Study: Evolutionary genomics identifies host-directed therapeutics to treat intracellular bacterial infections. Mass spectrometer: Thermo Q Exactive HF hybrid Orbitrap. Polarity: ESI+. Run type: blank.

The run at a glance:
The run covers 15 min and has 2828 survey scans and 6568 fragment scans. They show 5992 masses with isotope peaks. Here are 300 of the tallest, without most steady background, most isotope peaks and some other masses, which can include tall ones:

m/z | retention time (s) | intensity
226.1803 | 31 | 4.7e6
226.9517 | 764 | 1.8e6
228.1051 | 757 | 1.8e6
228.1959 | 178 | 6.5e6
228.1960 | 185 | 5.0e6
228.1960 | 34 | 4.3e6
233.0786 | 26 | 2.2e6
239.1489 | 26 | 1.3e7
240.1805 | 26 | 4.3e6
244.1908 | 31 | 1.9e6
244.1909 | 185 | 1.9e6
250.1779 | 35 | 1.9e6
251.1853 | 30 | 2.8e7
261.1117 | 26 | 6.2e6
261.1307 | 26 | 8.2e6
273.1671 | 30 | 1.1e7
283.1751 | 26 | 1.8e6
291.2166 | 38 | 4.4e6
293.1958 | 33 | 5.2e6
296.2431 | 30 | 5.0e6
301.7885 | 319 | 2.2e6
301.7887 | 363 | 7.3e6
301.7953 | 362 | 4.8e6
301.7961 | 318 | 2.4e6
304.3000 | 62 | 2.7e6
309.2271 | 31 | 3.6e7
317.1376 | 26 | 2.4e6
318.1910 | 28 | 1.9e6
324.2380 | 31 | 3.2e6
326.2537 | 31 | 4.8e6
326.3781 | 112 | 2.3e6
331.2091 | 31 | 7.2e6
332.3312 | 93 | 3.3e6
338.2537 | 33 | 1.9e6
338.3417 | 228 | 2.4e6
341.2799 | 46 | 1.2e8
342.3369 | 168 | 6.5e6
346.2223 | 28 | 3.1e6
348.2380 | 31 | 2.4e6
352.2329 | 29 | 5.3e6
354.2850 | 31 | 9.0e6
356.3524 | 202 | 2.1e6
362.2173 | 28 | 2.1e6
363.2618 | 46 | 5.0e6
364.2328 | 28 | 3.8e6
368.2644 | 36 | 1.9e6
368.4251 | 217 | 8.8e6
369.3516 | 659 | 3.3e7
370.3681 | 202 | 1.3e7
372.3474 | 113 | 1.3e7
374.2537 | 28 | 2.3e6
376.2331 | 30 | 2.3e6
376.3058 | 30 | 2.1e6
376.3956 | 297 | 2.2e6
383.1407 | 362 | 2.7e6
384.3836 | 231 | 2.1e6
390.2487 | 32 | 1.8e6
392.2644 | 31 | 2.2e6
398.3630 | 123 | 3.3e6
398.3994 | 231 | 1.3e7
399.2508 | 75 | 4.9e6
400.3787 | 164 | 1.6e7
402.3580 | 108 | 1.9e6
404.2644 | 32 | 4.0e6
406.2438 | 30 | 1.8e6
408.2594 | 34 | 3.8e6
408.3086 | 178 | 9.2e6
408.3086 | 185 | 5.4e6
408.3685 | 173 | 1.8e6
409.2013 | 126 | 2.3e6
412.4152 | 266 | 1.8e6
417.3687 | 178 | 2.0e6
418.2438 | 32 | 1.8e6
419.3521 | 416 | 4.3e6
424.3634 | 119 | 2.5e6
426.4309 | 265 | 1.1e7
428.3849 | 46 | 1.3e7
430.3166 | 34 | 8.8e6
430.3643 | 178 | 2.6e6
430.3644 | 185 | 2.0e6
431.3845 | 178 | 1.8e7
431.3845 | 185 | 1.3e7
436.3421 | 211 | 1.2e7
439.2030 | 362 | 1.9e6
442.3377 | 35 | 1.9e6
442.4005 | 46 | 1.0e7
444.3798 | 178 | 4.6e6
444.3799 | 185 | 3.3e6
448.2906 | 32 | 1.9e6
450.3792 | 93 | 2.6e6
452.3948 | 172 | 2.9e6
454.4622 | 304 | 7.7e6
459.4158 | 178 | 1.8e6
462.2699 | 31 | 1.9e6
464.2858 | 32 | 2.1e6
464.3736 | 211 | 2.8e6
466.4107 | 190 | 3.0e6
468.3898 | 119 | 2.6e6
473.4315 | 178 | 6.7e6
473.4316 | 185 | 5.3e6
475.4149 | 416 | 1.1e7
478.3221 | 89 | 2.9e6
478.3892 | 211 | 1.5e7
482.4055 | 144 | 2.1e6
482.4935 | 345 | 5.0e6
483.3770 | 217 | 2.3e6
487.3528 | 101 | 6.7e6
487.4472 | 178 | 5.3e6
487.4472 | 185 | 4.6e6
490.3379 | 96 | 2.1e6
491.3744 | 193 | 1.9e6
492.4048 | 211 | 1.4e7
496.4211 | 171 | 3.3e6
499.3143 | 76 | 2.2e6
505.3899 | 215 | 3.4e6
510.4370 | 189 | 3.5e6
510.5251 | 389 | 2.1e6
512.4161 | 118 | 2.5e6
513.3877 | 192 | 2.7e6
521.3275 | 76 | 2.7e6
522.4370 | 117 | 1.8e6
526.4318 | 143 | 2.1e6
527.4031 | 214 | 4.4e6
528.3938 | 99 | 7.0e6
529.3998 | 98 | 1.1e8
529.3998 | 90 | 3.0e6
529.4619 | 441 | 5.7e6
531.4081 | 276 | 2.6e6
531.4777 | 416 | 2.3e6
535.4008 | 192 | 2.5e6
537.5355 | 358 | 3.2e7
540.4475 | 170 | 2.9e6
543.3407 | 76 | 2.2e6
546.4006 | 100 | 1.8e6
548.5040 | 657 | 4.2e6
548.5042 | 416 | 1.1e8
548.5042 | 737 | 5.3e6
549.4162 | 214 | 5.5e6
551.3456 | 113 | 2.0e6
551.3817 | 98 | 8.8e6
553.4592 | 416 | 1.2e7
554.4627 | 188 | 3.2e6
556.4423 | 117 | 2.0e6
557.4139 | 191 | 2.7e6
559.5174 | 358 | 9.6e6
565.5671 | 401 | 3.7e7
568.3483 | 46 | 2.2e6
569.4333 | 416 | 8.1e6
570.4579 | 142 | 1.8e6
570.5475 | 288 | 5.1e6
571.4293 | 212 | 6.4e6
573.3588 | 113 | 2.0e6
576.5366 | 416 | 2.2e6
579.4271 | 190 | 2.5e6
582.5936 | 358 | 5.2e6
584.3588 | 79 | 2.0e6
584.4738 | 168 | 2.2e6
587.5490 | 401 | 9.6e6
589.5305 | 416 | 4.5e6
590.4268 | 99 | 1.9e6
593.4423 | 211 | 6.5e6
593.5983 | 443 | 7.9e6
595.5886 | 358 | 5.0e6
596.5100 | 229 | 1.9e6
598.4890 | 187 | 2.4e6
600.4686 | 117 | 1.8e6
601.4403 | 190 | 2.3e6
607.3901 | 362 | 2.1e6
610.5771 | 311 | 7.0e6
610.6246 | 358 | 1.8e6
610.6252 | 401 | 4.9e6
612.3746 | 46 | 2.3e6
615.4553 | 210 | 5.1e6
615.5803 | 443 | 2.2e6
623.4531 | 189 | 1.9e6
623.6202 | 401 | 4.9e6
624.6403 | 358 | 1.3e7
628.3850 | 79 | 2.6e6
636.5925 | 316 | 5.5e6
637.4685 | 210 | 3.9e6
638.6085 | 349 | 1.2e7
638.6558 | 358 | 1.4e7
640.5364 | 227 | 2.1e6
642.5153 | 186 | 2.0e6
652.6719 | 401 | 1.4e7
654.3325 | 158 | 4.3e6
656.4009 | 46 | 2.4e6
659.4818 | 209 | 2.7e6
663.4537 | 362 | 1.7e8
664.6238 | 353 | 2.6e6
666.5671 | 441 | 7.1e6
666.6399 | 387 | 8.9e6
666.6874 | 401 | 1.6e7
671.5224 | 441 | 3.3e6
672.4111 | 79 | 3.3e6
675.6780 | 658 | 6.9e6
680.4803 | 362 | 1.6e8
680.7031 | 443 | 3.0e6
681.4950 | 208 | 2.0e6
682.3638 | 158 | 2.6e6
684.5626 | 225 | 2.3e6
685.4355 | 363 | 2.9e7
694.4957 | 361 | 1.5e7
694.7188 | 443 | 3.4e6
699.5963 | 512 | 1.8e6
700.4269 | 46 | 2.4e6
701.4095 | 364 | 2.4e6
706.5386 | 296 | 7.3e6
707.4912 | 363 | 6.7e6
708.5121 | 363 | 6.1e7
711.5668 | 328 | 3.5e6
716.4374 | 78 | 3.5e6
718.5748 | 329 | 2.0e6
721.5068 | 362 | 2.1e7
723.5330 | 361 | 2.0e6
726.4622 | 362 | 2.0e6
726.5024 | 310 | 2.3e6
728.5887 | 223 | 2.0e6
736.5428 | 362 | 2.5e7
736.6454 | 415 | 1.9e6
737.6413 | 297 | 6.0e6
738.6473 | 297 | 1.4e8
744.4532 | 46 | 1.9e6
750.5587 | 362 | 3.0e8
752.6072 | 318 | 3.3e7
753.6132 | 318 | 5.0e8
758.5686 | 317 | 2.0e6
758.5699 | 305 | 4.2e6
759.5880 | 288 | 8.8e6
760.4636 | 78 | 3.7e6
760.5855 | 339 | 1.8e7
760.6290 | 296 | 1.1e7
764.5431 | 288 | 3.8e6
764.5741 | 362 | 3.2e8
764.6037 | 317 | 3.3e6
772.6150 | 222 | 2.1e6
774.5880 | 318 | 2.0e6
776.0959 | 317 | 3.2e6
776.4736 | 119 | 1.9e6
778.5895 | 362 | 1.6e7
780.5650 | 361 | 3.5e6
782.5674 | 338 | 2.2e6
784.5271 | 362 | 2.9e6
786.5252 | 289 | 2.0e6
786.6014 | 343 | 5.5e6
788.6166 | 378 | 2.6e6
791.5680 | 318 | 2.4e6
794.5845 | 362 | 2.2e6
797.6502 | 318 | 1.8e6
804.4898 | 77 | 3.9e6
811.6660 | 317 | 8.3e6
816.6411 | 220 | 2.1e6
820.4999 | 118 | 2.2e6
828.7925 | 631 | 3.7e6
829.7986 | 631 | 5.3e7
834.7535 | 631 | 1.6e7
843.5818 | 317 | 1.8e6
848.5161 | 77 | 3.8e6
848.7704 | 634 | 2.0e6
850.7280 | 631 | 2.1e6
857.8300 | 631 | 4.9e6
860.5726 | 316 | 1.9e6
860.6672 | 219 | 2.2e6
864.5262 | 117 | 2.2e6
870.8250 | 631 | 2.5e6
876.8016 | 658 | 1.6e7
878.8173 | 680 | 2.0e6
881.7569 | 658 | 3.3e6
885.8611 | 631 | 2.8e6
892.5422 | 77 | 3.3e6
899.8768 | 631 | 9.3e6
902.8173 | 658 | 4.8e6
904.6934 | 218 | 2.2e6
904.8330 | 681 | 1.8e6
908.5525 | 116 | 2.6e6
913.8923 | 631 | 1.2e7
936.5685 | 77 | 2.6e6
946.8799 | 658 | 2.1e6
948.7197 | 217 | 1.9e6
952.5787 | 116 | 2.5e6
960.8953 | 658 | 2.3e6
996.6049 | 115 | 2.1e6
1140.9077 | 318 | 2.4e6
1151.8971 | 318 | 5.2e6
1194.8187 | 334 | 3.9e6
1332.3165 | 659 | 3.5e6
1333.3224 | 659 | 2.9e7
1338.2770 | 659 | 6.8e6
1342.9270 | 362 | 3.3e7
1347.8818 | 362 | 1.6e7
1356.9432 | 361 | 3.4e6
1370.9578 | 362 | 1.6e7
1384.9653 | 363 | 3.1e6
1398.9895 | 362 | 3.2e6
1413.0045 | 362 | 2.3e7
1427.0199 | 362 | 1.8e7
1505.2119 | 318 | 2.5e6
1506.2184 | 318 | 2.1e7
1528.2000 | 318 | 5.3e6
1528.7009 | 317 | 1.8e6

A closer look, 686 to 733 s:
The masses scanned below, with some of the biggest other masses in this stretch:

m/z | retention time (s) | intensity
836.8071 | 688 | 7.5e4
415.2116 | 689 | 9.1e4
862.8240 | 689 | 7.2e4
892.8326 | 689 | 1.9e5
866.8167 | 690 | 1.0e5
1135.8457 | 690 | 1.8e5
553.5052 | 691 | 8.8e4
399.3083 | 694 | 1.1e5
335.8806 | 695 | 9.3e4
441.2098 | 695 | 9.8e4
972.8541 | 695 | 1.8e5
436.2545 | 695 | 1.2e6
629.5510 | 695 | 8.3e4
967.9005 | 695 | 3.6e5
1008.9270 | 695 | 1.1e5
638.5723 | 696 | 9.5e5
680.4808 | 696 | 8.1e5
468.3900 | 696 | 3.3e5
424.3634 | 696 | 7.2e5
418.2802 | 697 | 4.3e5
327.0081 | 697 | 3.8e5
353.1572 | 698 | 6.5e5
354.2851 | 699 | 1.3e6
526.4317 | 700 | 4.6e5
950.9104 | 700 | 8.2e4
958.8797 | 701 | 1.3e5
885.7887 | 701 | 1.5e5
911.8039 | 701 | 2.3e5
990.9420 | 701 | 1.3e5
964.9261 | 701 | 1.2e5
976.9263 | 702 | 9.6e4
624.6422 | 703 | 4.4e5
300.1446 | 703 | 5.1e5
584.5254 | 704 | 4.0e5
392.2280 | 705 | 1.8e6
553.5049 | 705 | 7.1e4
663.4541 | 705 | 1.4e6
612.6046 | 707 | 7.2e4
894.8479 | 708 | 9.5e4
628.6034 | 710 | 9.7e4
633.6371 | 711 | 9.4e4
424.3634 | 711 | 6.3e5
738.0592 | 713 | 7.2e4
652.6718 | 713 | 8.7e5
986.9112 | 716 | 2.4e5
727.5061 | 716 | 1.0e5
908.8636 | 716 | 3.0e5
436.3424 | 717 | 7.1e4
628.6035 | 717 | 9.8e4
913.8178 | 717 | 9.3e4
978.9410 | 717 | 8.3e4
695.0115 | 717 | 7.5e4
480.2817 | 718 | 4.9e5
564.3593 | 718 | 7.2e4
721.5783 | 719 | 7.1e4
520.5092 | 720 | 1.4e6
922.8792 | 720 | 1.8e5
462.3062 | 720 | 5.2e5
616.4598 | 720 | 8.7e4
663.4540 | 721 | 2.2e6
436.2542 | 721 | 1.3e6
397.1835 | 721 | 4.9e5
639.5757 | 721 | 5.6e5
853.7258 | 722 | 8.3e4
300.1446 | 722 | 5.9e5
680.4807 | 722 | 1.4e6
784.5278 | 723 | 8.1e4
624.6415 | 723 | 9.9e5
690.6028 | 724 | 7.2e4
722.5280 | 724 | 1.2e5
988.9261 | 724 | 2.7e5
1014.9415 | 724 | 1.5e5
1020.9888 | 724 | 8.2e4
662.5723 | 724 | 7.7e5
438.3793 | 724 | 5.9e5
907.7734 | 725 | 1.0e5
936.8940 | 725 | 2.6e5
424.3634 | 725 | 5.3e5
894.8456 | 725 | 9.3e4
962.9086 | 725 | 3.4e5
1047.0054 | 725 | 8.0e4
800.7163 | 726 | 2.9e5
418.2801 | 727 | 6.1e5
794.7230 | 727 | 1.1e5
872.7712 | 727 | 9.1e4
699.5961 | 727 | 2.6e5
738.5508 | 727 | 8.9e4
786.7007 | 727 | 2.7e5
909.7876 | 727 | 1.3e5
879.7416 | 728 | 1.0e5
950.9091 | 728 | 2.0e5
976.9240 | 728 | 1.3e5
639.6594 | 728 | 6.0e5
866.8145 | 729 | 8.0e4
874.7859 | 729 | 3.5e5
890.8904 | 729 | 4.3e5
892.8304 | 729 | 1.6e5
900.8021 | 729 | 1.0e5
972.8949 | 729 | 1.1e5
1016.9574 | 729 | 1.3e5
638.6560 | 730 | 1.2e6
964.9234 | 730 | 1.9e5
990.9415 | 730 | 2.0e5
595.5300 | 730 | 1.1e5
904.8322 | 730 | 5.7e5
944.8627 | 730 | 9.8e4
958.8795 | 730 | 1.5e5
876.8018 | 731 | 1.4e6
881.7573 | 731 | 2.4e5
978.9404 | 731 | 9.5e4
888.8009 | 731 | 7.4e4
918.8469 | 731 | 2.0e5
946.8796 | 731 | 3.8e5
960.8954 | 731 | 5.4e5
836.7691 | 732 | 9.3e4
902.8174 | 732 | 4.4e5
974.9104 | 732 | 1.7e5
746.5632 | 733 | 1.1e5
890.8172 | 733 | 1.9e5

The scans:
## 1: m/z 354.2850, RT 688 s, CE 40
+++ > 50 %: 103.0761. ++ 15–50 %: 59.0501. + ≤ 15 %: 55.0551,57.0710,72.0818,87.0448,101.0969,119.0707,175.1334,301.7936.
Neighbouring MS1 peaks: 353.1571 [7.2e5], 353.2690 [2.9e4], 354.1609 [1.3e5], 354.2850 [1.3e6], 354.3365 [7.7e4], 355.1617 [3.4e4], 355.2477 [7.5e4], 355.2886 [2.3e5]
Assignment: C17H40NO6+; most likely C17H36O6 as [M+NH4]+. No structure assigned.
Candidates for C17H36O6 [M+NH4]+, with the chance of each: CCCCOCCOCCOCOCCOCCOCCCC, p=0.38; not listed, p=0.62
Peak formulas, by exact mass: m/z 57.0710 C4H9+; m/z 59.0501 C3H7O+; m/z 87.0448 C4H7O2+; m/z 103.0761 C5H11O2+

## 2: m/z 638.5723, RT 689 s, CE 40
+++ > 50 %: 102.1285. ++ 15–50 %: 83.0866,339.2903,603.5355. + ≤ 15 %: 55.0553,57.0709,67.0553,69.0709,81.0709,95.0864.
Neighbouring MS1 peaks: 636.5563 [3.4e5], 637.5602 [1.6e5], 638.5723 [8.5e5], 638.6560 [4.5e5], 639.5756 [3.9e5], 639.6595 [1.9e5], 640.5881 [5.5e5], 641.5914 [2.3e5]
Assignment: The ion is C39H76NO5+.
Peak formulas, by exact mass: m/z 55.0553 C4H7+; m/z 57.0709 C4H9+; m/z 67.0553 C5H7+; m/z 69.0709 C5H9+; m/z 81.0709 C6H9+; m/z 83.0866 C6H11+; m/z 95.0864 C7H11+

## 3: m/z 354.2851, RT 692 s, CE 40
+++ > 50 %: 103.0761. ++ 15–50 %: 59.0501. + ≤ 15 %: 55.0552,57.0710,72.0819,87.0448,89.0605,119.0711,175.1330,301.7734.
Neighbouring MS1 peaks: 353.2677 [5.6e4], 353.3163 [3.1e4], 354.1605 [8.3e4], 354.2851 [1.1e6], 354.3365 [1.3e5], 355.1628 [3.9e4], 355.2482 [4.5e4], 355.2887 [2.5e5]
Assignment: C17H40NO6+; most likely C17H36O6 as [M+NH4]+. No structure assigned.
Candidates for C17H36O6 [M+NH4]+, with the chance of each: CCCCOCCOCCOCOCCOCCOCCCC, p=0.38; not listed, p=0.62
Peak formulas, by exact mass: m/z 55.0552 C4H7+; m/z 57.0710 C4H9+; m/z 59.0501 C3H7O+; m/z 87.0448 C4H7O2+; m/z 103.0761 C5H11O2+; m/z 119.0711 C5H11O3+

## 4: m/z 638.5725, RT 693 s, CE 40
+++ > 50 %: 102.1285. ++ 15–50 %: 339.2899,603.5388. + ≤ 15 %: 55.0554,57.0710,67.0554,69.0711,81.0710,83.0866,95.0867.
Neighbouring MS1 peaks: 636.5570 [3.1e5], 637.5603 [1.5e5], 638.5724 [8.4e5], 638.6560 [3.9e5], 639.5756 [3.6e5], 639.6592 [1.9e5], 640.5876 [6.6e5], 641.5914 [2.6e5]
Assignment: The ion is C39H76NO5+.
Peak formulas, by exact mass: m/z 55.0554 C4H7+; m/z 57.0710 C4H9+; m/z 67.0554 C5H7+; m/z 69.0711 C5H9+; m/z 81.0710 C6H9+; m/z 83.0866 C6H11+; m/z 95.0867 C7H11+; m/z 603.5388 C39H71O4+

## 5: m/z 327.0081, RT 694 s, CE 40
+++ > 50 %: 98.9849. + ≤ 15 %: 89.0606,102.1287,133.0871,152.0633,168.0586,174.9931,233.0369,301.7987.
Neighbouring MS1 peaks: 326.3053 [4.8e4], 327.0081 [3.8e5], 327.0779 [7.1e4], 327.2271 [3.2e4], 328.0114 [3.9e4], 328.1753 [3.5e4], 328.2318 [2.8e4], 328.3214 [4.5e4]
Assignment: The ion is C9H19Cl3O4P+. Likely class: Organic phosphoric acids and derivatives.
Candidates for C9H18Cl3O4P [M+H]+, with the chance of each: Tris(1-chloro-2-propyl)phosphate, CC(CCl)OP(=O)(OC(C)CCl)OC(C)CCl, p=0.28; bis(1-chloropropan-2-yl) 2-chloropropyl phosphate, CC(Cl)COP(=O)(OC(C)CCl)OC(C)CCl, p=0.05; Tris(2-chloropropyl) phosphate, CC(Cl)COP(=O)(OCC(C)Cl)OCC(C)Cl, p=0.04; not listed, p=0.63

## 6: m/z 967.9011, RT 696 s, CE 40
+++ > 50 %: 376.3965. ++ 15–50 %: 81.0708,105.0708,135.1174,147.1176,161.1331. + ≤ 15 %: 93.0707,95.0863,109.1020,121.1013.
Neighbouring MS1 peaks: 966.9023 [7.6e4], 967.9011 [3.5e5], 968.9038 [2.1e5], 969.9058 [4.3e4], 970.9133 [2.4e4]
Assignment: By mass alone: 161.1331 C12H17+, 147.1176 C11H15+, 135.1174 C10H15+, 109.1020 C8H13+, 105.0708 C8H9+, 95.0863 C7H11+, 93.0707 C7H9+, 81.0708 C6H9+.

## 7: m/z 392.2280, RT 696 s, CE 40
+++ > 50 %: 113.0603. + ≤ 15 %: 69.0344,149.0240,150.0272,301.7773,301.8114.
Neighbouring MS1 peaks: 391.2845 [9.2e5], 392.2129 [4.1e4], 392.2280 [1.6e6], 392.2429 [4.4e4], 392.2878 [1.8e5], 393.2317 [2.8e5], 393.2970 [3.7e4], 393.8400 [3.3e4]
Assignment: Tentatively C=C(C)C(=O)OCCOCCOCCOCCOCCOC(=O)C(=C)C (C18H30O8, [M+NH4]+).
Candidates for C18H30O8 [M+NH4]+, with the chance of each: C=C(C)C(=O)OCCOCCOCCOCCOCCOC(=O)C(=C)C, p=0.68; not listed, p=0.32
Peak formulas, by exact mass: m/z 69.0344 C4H5O+; m/z 113.0603 C6H9O2+; m/z 149.0240 C8H5O3+

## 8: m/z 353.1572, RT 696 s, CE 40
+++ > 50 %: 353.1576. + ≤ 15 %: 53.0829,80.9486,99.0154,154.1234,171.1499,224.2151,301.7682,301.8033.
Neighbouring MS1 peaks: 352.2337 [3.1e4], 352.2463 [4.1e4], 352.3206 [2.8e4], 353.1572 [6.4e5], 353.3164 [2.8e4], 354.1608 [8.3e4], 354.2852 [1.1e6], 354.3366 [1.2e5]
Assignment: The ion is C16H26NaO7+. This ion alone may not settle the call.

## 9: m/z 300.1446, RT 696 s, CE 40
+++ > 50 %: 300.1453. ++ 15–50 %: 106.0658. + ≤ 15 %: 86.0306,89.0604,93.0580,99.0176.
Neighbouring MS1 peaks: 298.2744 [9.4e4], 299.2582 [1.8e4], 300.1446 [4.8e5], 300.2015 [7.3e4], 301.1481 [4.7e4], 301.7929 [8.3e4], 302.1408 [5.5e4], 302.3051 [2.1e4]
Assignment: Ranked ion formulas (unconfirmed): C14H22NO6+ 0.49. By mass alone: 106.0658 C7H8N+, 89.0604 C4H9O2+.

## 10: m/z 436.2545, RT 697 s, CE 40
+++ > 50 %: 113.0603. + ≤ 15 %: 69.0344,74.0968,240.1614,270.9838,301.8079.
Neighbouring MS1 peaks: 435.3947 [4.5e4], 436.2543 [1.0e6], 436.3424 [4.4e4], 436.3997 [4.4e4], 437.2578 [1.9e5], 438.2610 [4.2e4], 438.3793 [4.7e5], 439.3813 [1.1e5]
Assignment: Tentatively C=C(C)C(=O)OCCOCCOCCOCCOCCOCCOC(=O)C(=C)C (C20H34O9, [M+NH4]+). Likely class: Carboxylic acids and derivatives.
Candidates for C20H34O9 [M+NH4]+, with the chance of each: C=C(C)C(=O)OCCOCCOCCOCCOCCOCCOC(=O)C(=C)C, p=0.68; not listed, p=0.32
Peak formulas, by exact mass: m/z 69.0344 C4H5O+; m/z 113.0603 C6H9O2+

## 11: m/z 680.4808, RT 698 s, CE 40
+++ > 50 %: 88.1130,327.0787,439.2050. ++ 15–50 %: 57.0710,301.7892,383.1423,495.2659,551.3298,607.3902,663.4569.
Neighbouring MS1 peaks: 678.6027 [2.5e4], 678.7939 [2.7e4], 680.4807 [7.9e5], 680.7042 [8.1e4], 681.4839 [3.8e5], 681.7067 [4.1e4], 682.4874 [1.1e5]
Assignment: Tentative composition C42H67NO4P+.
Peak formulas, by exact mass: m/z 57.0710 C4H9+; m/z 383.1423 C22H24O4P+; m/z 439.2050 C26H32O4P+; m/z 663.4569 C42H64O4P+

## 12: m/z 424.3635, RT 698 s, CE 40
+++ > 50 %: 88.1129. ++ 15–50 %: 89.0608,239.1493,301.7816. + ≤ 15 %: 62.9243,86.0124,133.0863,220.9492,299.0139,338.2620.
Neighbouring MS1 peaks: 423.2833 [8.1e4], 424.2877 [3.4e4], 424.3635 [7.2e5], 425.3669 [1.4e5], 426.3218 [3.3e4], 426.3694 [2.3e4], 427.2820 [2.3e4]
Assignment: The ion is C22H50NO6+. A better scan would help confirm this.

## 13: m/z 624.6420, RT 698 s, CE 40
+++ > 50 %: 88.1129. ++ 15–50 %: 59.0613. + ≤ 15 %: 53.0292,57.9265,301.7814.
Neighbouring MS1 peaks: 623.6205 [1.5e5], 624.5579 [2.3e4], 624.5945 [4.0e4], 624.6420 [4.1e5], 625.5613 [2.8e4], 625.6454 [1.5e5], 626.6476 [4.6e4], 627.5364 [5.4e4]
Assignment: By mass alone: 88.1129 C5H14N+, 59.0613 C2H7N2+.

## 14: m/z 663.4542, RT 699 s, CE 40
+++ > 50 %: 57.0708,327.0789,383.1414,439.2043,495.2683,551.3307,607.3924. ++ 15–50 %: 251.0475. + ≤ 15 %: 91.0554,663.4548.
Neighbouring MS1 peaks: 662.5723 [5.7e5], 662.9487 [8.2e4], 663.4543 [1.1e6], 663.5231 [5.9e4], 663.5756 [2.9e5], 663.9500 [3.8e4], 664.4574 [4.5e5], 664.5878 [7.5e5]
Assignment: By mass alone: 91.0554 C7H7+.

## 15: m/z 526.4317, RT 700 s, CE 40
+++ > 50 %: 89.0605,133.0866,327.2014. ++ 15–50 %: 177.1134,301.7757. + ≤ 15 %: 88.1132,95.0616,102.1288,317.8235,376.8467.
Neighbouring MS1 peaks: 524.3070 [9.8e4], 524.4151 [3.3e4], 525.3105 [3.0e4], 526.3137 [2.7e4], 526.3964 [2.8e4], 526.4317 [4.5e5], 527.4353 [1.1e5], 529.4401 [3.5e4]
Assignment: C27H60NO8+; most likely C27H56O8 as [M+NH4]+. No structure assigned. A better scan would help confirm this.
Candidates for C27H56O8 [M+NH4]+, with the chance of each: CCCCCCCCCCCCCOCCOCCOCCOCCOCCOCCOCCO, p=0.21; CCCCCCCCCCCC(C)OCCOCCOCCOCCOCCOCCOCCO (in silico), p=0.05; not listed, p=0.74

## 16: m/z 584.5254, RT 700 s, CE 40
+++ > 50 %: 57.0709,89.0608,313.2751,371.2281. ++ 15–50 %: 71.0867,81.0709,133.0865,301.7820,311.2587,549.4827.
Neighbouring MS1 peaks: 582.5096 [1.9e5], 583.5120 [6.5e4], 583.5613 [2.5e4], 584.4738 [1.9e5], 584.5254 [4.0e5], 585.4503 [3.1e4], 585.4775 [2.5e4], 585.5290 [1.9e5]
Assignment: C35H70NO5+; most likely C35H66O5 as [M+NH4]+. No structure assigned.

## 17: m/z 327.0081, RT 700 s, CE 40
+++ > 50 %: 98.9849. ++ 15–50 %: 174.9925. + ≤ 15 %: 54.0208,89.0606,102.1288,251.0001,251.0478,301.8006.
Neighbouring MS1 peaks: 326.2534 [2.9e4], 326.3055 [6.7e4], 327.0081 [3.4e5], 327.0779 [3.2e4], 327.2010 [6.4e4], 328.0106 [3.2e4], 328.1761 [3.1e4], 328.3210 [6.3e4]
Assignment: Tentative composition C9H19Cl3O4P+.

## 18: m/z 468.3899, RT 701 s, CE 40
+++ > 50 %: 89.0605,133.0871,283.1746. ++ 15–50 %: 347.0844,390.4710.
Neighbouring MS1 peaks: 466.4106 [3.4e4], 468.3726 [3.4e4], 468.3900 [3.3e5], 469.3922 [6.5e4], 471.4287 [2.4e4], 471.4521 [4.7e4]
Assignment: [M+NH4]+ of C24H50O7; a weak lead is Hexaethylene glycol monododecyl ether, CCCCCCCCCCCCOCCOCCOCCOCCOCCOCCO or something close to it.
Candidates for C24H50O7 [M+NH4]+, with the chance of each: Hexaethylene glycol monododecyl ether, CCCCCCCCCCCCOCCOCCOCCOCCOCCOCCO, p=0.37; not listed, p=0.63

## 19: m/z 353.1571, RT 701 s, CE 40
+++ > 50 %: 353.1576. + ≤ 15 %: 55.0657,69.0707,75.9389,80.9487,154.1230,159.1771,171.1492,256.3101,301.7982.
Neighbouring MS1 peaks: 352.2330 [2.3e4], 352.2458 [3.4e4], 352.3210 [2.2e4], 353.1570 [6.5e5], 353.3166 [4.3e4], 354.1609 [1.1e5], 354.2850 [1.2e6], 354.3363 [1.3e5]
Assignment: The ion is C16H26NaO7+. This ion alone may not settle the call.

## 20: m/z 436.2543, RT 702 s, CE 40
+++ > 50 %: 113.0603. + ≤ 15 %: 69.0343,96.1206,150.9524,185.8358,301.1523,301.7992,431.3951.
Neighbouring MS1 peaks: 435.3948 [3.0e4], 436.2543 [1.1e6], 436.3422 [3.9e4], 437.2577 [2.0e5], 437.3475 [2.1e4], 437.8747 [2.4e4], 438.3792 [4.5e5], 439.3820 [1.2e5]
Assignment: [M+NH4]+ of C20H34O9; a weak lead is C=C(C)C(=O)OCCOCCOCCOCCOCCOCCOC(=O)C(=C)C or something close to it. Likely class: Carboxylic acids and derivatives.
Candidates for C20H34O9 [M+NH4]+, with the chance of each: C=C(C)C(=O)OCCOCCOCCOCCOCCOCCOC(=O)C(=C)C, p=0.30; not listed, p=0.70
Peak formulas, by exact mass: m/z 69.0343 C4H5O+; m/z 113.0603 C6H9O2+

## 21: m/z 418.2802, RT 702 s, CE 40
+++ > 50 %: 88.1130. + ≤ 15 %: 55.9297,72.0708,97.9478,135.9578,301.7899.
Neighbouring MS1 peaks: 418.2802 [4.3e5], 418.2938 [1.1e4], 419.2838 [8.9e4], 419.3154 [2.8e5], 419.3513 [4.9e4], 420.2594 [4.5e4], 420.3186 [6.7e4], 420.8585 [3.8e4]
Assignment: Tentative composition C21H40NO7+. A better scan would help confirm this.
Peak formulas, by exact mass: m/z 88.1130 C5H14N+

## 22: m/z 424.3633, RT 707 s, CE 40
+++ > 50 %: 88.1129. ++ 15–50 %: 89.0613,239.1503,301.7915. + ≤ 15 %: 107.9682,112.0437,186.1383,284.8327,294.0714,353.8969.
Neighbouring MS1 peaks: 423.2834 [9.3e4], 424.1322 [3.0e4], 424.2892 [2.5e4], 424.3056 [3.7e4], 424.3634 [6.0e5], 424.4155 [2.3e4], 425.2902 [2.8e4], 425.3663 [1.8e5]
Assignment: The ion is C22H50NO6+. A better scan would help confirm this.
Peak formulas, by exact mass: m/z 239.1503 C10H23O6+

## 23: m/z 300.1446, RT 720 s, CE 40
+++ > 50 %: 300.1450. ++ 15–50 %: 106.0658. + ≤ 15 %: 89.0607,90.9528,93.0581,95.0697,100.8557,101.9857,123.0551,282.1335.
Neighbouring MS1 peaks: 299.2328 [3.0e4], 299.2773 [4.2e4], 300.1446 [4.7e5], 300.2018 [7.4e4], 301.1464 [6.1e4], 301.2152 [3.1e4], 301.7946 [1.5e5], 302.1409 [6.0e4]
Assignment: Ranked ion formulas (unconfirmed): C14H22NO6+ 0.90. If right, neutral C14H21NO6, [M+H]+. Assuming C14H22NO6+: assigned product ions: 106.0658 C7H8N+, 89.0607 C4H9O2+.

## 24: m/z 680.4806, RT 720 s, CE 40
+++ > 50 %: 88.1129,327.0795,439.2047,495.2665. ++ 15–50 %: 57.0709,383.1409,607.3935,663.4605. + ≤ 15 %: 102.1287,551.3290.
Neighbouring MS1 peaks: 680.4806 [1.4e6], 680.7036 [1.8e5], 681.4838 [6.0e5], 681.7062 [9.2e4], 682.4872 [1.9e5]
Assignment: Tentative composition C42H67NO4P+.
Peak formulas, by exact mass: m/z 57.0709 C4H9+; m/z 327.0795 C18H16O4P+; m/z 439.2047 C26H32O4P+; m/z 607.3935 C38H56O4P+

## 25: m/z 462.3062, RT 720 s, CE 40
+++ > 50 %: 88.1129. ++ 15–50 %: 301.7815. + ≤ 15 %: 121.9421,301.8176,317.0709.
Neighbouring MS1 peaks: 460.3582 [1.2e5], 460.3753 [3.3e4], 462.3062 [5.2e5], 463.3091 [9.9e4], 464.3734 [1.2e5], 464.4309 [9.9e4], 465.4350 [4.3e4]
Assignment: Tentative composition C23H44NO8+.
Peak formulas, by exact mass: m/z 88.1129 C5H14N+

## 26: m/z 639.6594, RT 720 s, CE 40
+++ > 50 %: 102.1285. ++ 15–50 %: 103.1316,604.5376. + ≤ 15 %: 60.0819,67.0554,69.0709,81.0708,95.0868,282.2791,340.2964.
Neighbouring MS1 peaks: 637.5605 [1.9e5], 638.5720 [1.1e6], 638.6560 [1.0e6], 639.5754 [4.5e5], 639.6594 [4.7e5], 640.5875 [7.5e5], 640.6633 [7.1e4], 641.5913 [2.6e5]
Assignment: By mass alone: 102.1285 C6H16N+, 81.0708 C6H9+, 69.0709 C5H9+.

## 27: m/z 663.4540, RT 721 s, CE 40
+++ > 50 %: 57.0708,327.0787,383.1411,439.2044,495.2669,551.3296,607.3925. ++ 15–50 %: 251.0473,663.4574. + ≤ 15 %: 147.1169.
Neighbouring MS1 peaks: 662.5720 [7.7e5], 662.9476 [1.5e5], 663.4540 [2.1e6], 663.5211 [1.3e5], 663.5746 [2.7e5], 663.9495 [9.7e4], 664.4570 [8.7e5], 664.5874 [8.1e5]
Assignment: No annotation.

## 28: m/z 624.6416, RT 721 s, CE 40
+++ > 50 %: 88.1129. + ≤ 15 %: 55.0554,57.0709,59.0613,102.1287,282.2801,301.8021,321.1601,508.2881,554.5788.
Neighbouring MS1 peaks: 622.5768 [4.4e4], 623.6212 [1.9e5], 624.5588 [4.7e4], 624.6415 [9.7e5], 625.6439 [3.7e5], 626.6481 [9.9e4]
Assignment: Ranked ion formulas (unconfirmed): C39H82N3O2+ 0.18. By mass alone: 88.1129 C5H14N+.

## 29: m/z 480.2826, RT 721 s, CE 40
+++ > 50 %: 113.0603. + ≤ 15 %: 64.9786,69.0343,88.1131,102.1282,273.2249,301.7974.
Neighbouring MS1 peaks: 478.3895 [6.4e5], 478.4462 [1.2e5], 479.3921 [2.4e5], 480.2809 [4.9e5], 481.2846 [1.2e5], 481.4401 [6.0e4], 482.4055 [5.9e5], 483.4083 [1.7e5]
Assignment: Tentatively C=C(C)C(=O)OCCOCCOCCOCCOCCOCCOCCOC(=O)C(=C)C (C22H38O10, [M+NH4]+).
Candidates for C22H38O10 [M+NH4]+, with the chance of each: C=C(C)C(=O)OCCOCCOCCOCCOCCOCCOCCOC(=O)C(=C)C, p=0.55; not listed, p=0.45
Peak formulas, by exact mass: m/z 69.0343 C4H5O+; m/z 113.0603 C6H9O2+

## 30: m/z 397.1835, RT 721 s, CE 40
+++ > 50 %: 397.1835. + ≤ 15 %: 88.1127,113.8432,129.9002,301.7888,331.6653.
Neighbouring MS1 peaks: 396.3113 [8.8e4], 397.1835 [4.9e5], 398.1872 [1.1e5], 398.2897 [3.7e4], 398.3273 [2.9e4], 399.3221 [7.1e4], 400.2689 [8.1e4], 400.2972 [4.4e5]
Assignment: The ion is C18H30NaO8+. This ion alone may not settle the call.

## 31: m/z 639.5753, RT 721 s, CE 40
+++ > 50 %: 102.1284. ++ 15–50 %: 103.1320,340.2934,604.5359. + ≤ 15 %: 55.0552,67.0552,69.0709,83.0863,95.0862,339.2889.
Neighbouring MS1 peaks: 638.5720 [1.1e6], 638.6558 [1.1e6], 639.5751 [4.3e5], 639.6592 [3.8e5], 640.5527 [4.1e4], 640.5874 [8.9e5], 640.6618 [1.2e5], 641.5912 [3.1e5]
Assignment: The ion is C39H76NO5+. The selected precursor is its M+1 isotope peak.

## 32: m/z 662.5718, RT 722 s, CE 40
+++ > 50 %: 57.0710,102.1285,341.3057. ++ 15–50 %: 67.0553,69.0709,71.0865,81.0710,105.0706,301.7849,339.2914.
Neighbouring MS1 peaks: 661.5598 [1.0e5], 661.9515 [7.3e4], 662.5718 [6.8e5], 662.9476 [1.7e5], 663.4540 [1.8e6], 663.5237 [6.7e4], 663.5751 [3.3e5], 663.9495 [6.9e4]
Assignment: The ion is C41H76NO5+.
Peak formulas, by exact mass: m/z 57.0710 C4H9+; m/z 67.0553 C5H7+; m/z 69.0709 C5H9+; m/z 71.0865 C5H11+; m/z 81.0710 C6H9+; m/z 105.0706 C8H9+; m/z 339.2914 C21H39O3+

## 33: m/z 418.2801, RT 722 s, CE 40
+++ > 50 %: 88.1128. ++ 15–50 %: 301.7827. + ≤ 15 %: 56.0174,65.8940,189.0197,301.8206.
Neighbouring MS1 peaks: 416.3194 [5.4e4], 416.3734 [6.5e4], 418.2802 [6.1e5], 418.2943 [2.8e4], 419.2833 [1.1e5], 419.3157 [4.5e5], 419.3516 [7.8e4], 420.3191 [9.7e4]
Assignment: Ranked ion formulas (unconfirmed): C21H40NO7+ 0.52. By mass alone: 88.1128 C5H14N+.

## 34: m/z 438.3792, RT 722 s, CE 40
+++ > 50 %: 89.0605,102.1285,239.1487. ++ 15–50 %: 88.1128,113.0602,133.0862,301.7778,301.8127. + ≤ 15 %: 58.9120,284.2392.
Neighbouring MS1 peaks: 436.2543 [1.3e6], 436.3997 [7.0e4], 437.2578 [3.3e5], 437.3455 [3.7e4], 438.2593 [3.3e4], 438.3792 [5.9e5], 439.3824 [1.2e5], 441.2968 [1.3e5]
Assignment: Tentative composition C23H52NO6+.
Peak formulas, by exact mass: m/z 113.0602 C6H9O2+

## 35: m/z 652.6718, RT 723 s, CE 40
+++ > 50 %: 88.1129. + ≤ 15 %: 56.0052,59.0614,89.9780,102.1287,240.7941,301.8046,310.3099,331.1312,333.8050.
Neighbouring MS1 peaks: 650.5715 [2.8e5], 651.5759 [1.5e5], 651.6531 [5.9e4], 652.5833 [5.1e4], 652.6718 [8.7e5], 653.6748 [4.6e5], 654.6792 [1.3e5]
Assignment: Ranked ion formulas (unconfirmed): C41H86N3O2+ 0.54. By mass alone: 88.1129 C5H14N+.

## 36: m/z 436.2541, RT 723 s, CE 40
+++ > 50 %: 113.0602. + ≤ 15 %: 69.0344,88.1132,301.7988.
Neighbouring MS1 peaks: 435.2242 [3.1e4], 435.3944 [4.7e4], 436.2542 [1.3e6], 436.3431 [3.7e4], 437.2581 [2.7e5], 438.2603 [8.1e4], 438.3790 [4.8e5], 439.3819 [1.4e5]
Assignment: [M+NH4]+ of C20H34O9; a weak lead is C=C(C)C(=O)OCCOCCOCCOCCOCCOCCOC(=O)C(=C)C or something close to it.
Candidates for C20H34O9 [M+NH4]+, with the chance of each: C=C(C)C(=O)OCCOCCOCCOCCOCCOCCOC(=O)C(=C)C, p=0.30; not listed, p=0.70
Peak formulas, by exact mass: m/z 69.0344 C4H5O+; m/z 113.0602 C6H9O2+

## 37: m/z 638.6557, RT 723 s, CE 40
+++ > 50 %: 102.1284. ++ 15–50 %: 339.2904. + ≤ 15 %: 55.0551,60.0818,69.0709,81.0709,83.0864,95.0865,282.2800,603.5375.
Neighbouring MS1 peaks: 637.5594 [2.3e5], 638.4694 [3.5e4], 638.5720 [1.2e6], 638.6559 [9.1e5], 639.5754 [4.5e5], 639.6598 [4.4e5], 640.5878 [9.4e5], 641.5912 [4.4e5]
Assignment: Ranked ion formulas (unconfirmed): C40H84N3O2+ 0.33. By mass alone: 102.1284 C6H16N+, 95.0865 C7H11+, 83.0864 C6H11+, 81.0709 C6H9+, 55.0551 C4H7+. The spectrum may be mixed.

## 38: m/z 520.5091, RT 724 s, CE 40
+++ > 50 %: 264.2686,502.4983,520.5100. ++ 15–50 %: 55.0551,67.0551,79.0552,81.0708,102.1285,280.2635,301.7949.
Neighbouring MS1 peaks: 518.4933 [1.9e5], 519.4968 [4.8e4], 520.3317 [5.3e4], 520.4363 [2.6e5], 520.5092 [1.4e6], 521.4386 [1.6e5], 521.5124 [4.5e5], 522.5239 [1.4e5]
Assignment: The ion is C34H66NO2+.
Peak formulas, by exact mass: m/z 55.0551 C4H7+; m/z 67.0551 C5H7+; m/z 79.0552 C6H7+; m/z 81.0708 C6H9+; m/z 102.1285 C6H16N+; m/z 520.5100 C34H66NO2+ (precursor)

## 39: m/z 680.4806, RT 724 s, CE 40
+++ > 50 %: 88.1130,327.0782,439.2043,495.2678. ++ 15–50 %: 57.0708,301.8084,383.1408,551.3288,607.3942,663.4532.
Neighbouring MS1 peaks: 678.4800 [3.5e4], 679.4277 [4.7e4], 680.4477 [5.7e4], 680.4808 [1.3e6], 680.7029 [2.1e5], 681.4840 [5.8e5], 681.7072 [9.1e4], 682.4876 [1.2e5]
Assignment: Tentative composition C42H67NO4P+.
Peak formulas, by exact mass: m/z 57.0708 C4H9+; m/z 495.2678 C30H40O4P+; m/z 607.3942 C38H56O4P+

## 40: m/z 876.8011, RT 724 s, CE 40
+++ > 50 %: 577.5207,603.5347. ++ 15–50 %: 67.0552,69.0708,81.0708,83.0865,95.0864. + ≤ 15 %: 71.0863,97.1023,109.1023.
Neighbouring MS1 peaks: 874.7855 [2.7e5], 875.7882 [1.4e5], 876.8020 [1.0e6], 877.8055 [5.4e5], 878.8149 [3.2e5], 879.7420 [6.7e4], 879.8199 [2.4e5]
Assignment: The ion is C55H106NO6+.
Peak formulas, by exact mass: m/z 67.0552 C5H7+; m/z 69.0708 C5H9+; m/z 71.0863 C5H11+; m/z 81.0708 C6H9+; m/z 83.0865 C6H11+; m/z 95.0864 C7H11+; m/z 97.1023 C7H13+; m/z 109.1023 C8H13+

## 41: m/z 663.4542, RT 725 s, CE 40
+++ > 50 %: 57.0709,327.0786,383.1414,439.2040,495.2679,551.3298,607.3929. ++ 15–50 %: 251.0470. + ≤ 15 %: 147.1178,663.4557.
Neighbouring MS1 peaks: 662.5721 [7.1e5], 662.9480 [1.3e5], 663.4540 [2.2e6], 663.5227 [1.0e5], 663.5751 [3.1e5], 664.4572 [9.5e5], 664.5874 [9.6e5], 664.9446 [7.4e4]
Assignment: By mass alone: 147.1178 C11H15+.

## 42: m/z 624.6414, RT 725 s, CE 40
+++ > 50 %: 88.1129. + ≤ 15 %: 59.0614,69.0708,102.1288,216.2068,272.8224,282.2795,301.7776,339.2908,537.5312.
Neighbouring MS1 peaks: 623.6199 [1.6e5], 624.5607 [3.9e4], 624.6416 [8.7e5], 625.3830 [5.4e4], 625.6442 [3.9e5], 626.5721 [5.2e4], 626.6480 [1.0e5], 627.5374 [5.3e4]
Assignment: Ranked ion formulas (unconfirmed): C39H82N3O2+ 0.29. By mass alone: 88.1129 C5H14N+.

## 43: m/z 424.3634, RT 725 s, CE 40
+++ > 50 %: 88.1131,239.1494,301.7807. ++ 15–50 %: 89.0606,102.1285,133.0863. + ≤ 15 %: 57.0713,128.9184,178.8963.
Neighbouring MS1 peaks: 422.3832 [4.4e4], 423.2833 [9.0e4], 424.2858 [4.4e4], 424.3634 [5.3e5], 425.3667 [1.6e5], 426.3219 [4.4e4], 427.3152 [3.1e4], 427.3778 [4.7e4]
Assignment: Tentative composition C22H50NO6+. Likely class: Organooxygen compounds.

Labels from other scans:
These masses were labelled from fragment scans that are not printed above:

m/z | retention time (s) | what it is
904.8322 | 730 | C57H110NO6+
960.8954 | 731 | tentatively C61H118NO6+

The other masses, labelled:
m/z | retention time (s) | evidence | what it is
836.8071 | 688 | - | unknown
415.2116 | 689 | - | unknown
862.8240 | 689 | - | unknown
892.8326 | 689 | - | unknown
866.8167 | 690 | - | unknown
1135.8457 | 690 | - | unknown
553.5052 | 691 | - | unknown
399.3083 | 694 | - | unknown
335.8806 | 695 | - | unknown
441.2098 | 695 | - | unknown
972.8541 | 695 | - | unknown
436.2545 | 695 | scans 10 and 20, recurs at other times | tentatively C=C(C)C(=O)OCCOCCOCCOCCOCCOCCOC(=O)C(=C)C, C20H34O9 [M+NH4]+, usually a lab contaminant (perhaps background, or a peak's tail)
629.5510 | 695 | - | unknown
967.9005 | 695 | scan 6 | unknown
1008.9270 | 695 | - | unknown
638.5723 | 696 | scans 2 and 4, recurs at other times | C39H76NO5+ (perhaps background, or a peak's tail)
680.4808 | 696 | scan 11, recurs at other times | tentatively C42H67NO4P+ (perhaps background, or a peak's tail)
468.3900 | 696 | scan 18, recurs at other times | tentatively Hexaethylene glycol monododecyl ether or an isomer, C24H50O7 [M+NH4]+, usually a lab contaminant (perhaps background, or a peak's tail)
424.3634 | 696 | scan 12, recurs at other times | probably C22H50NO6+ (perhaps background, or a peak's tail)
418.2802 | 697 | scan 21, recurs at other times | tentatively C21H40NO7+ (perhaps background, or a peak's tail)
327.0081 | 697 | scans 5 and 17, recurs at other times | C9H19Cl3O4P+ (perhaps background, or a peak's tail)
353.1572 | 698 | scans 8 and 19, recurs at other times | probably C16H26NaO7+ (perhaps background, or a peak's tail)
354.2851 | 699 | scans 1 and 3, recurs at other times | probably C17H36O6 [M+NH4]+ (perhaps background, or a peak's tail)
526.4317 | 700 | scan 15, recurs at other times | probably C27H56O8 [M+NH4]+ (perhaps background, or a peak's tail)
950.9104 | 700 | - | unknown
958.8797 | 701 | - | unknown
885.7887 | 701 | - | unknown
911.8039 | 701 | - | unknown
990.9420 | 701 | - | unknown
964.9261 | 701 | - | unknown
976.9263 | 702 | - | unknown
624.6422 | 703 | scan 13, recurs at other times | unknown (perhaps background, or a peak's tail)
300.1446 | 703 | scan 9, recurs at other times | unknown (perhaps background, or a peak's tail)
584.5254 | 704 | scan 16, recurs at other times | probably C35H66O5 [M+NH4]+ (perhaps background, or a peak's tail)
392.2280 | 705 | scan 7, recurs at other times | tentatively C=C(C)C(=O)OCCOCCOCCOCCOCCOC(=O)C(=C)C, C18H30O8 [M+NH4]+, usually a lab contaminant (perhaps background, or a peak's tail)
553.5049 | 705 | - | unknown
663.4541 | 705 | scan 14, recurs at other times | unknown (perhaps background, or a peak's tail)
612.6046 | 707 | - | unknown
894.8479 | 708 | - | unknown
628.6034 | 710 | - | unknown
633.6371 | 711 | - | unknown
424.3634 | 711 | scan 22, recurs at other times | probably C22H50NO6+ (perhaps background, or a peak's tail)
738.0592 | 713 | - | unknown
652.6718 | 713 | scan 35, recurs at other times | unknown (perhaps background, or a peak's tail)
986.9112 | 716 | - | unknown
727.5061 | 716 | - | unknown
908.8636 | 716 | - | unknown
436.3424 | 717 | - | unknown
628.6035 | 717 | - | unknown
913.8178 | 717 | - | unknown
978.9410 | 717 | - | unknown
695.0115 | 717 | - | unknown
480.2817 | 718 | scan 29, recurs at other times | tentatively C=C(C)C(=O)OCCOCCOCCOCCOCCOCCOCCOC(=O)C(=C)C, C22H38O10 [M+NH4]+, usually a lab contaminant (perhaps background, or a peak's tail)
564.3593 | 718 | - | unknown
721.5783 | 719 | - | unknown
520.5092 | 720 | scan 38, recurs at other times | C34H66NO2+ (perhaps background, or a peak's tail)
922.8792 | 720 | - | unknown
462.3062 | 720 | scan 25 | tentatively C23H44NO8+
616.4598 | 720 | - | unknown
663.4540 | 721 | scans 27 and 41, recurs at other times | unknown (perhaps background, or a peak's tail)
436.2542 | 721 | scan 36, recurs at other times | tentatively C=C(C)C(=O)OCCOCCOCCOCCOCCOCCOC(=O)C(=C)C or an isomer, C20H34O9 [M+NH4]+, usually a lab contaminant (perhaps background, or a peak's tail)
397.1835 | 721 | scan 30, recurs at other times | probably C18H30NaO8+ (perhaps background, or a peak's tail)
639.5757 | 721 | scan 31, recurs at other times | perhaps an isotope peak of C39H76NO5+ (perhaps background, or a peak's tail)
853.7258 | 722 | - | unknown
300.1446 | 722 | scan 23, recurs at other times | unknown (perhaps background, or a peak's tail)
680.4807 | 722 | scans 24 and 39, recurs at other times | tentatively C42H67NO4P+ (perhaps background, or a peak's tail)
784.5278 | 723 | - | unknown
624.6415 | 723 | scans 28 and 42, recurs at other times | unknown (perhaps background, or a peak's tail)
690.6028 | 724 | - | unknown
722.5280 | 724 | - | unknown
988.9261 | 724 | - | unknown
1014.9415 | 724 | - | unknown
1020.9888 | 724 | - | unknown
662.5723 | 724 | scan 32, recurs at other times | C41H76NO5+ (perhaps background, or a peak's tail)
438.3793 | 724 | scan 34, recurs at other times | tentatively C23H52NO6+ (perhaps background, or a peak's tail)
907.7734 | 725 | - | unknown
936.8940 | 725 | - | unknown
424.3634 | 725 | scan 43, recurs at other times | tentatively C22H50NO6+ (perhaps background, or a peak's tail)
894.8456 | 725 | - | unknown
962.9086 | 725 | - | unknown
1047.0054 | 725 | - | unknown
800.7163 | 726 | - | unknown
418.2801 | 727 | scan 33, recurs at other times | unknown (perhaps background, or a peak's tail)
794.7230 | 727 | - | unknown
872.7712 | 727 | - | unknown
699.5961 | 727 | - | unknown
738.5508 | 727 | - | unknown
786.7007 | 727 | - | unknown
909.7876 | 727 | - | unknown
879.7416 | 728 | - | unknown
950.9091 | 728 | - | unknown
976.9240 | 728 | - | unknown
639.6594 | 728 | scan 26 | unknown
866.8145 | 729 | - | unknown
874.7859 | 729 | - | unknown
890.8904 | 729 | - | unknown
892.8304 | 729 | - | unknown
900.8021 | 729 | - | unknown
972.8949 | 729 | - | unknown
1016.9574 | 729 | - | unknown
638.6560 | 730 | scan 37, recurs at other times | unknown (perhaps background, or a peak's tail)
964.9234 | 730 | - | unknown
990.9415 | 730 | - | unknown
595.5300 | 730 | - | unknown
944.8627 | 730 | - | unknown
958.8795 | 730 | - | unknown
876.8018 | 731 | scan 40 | C55H106NO6+
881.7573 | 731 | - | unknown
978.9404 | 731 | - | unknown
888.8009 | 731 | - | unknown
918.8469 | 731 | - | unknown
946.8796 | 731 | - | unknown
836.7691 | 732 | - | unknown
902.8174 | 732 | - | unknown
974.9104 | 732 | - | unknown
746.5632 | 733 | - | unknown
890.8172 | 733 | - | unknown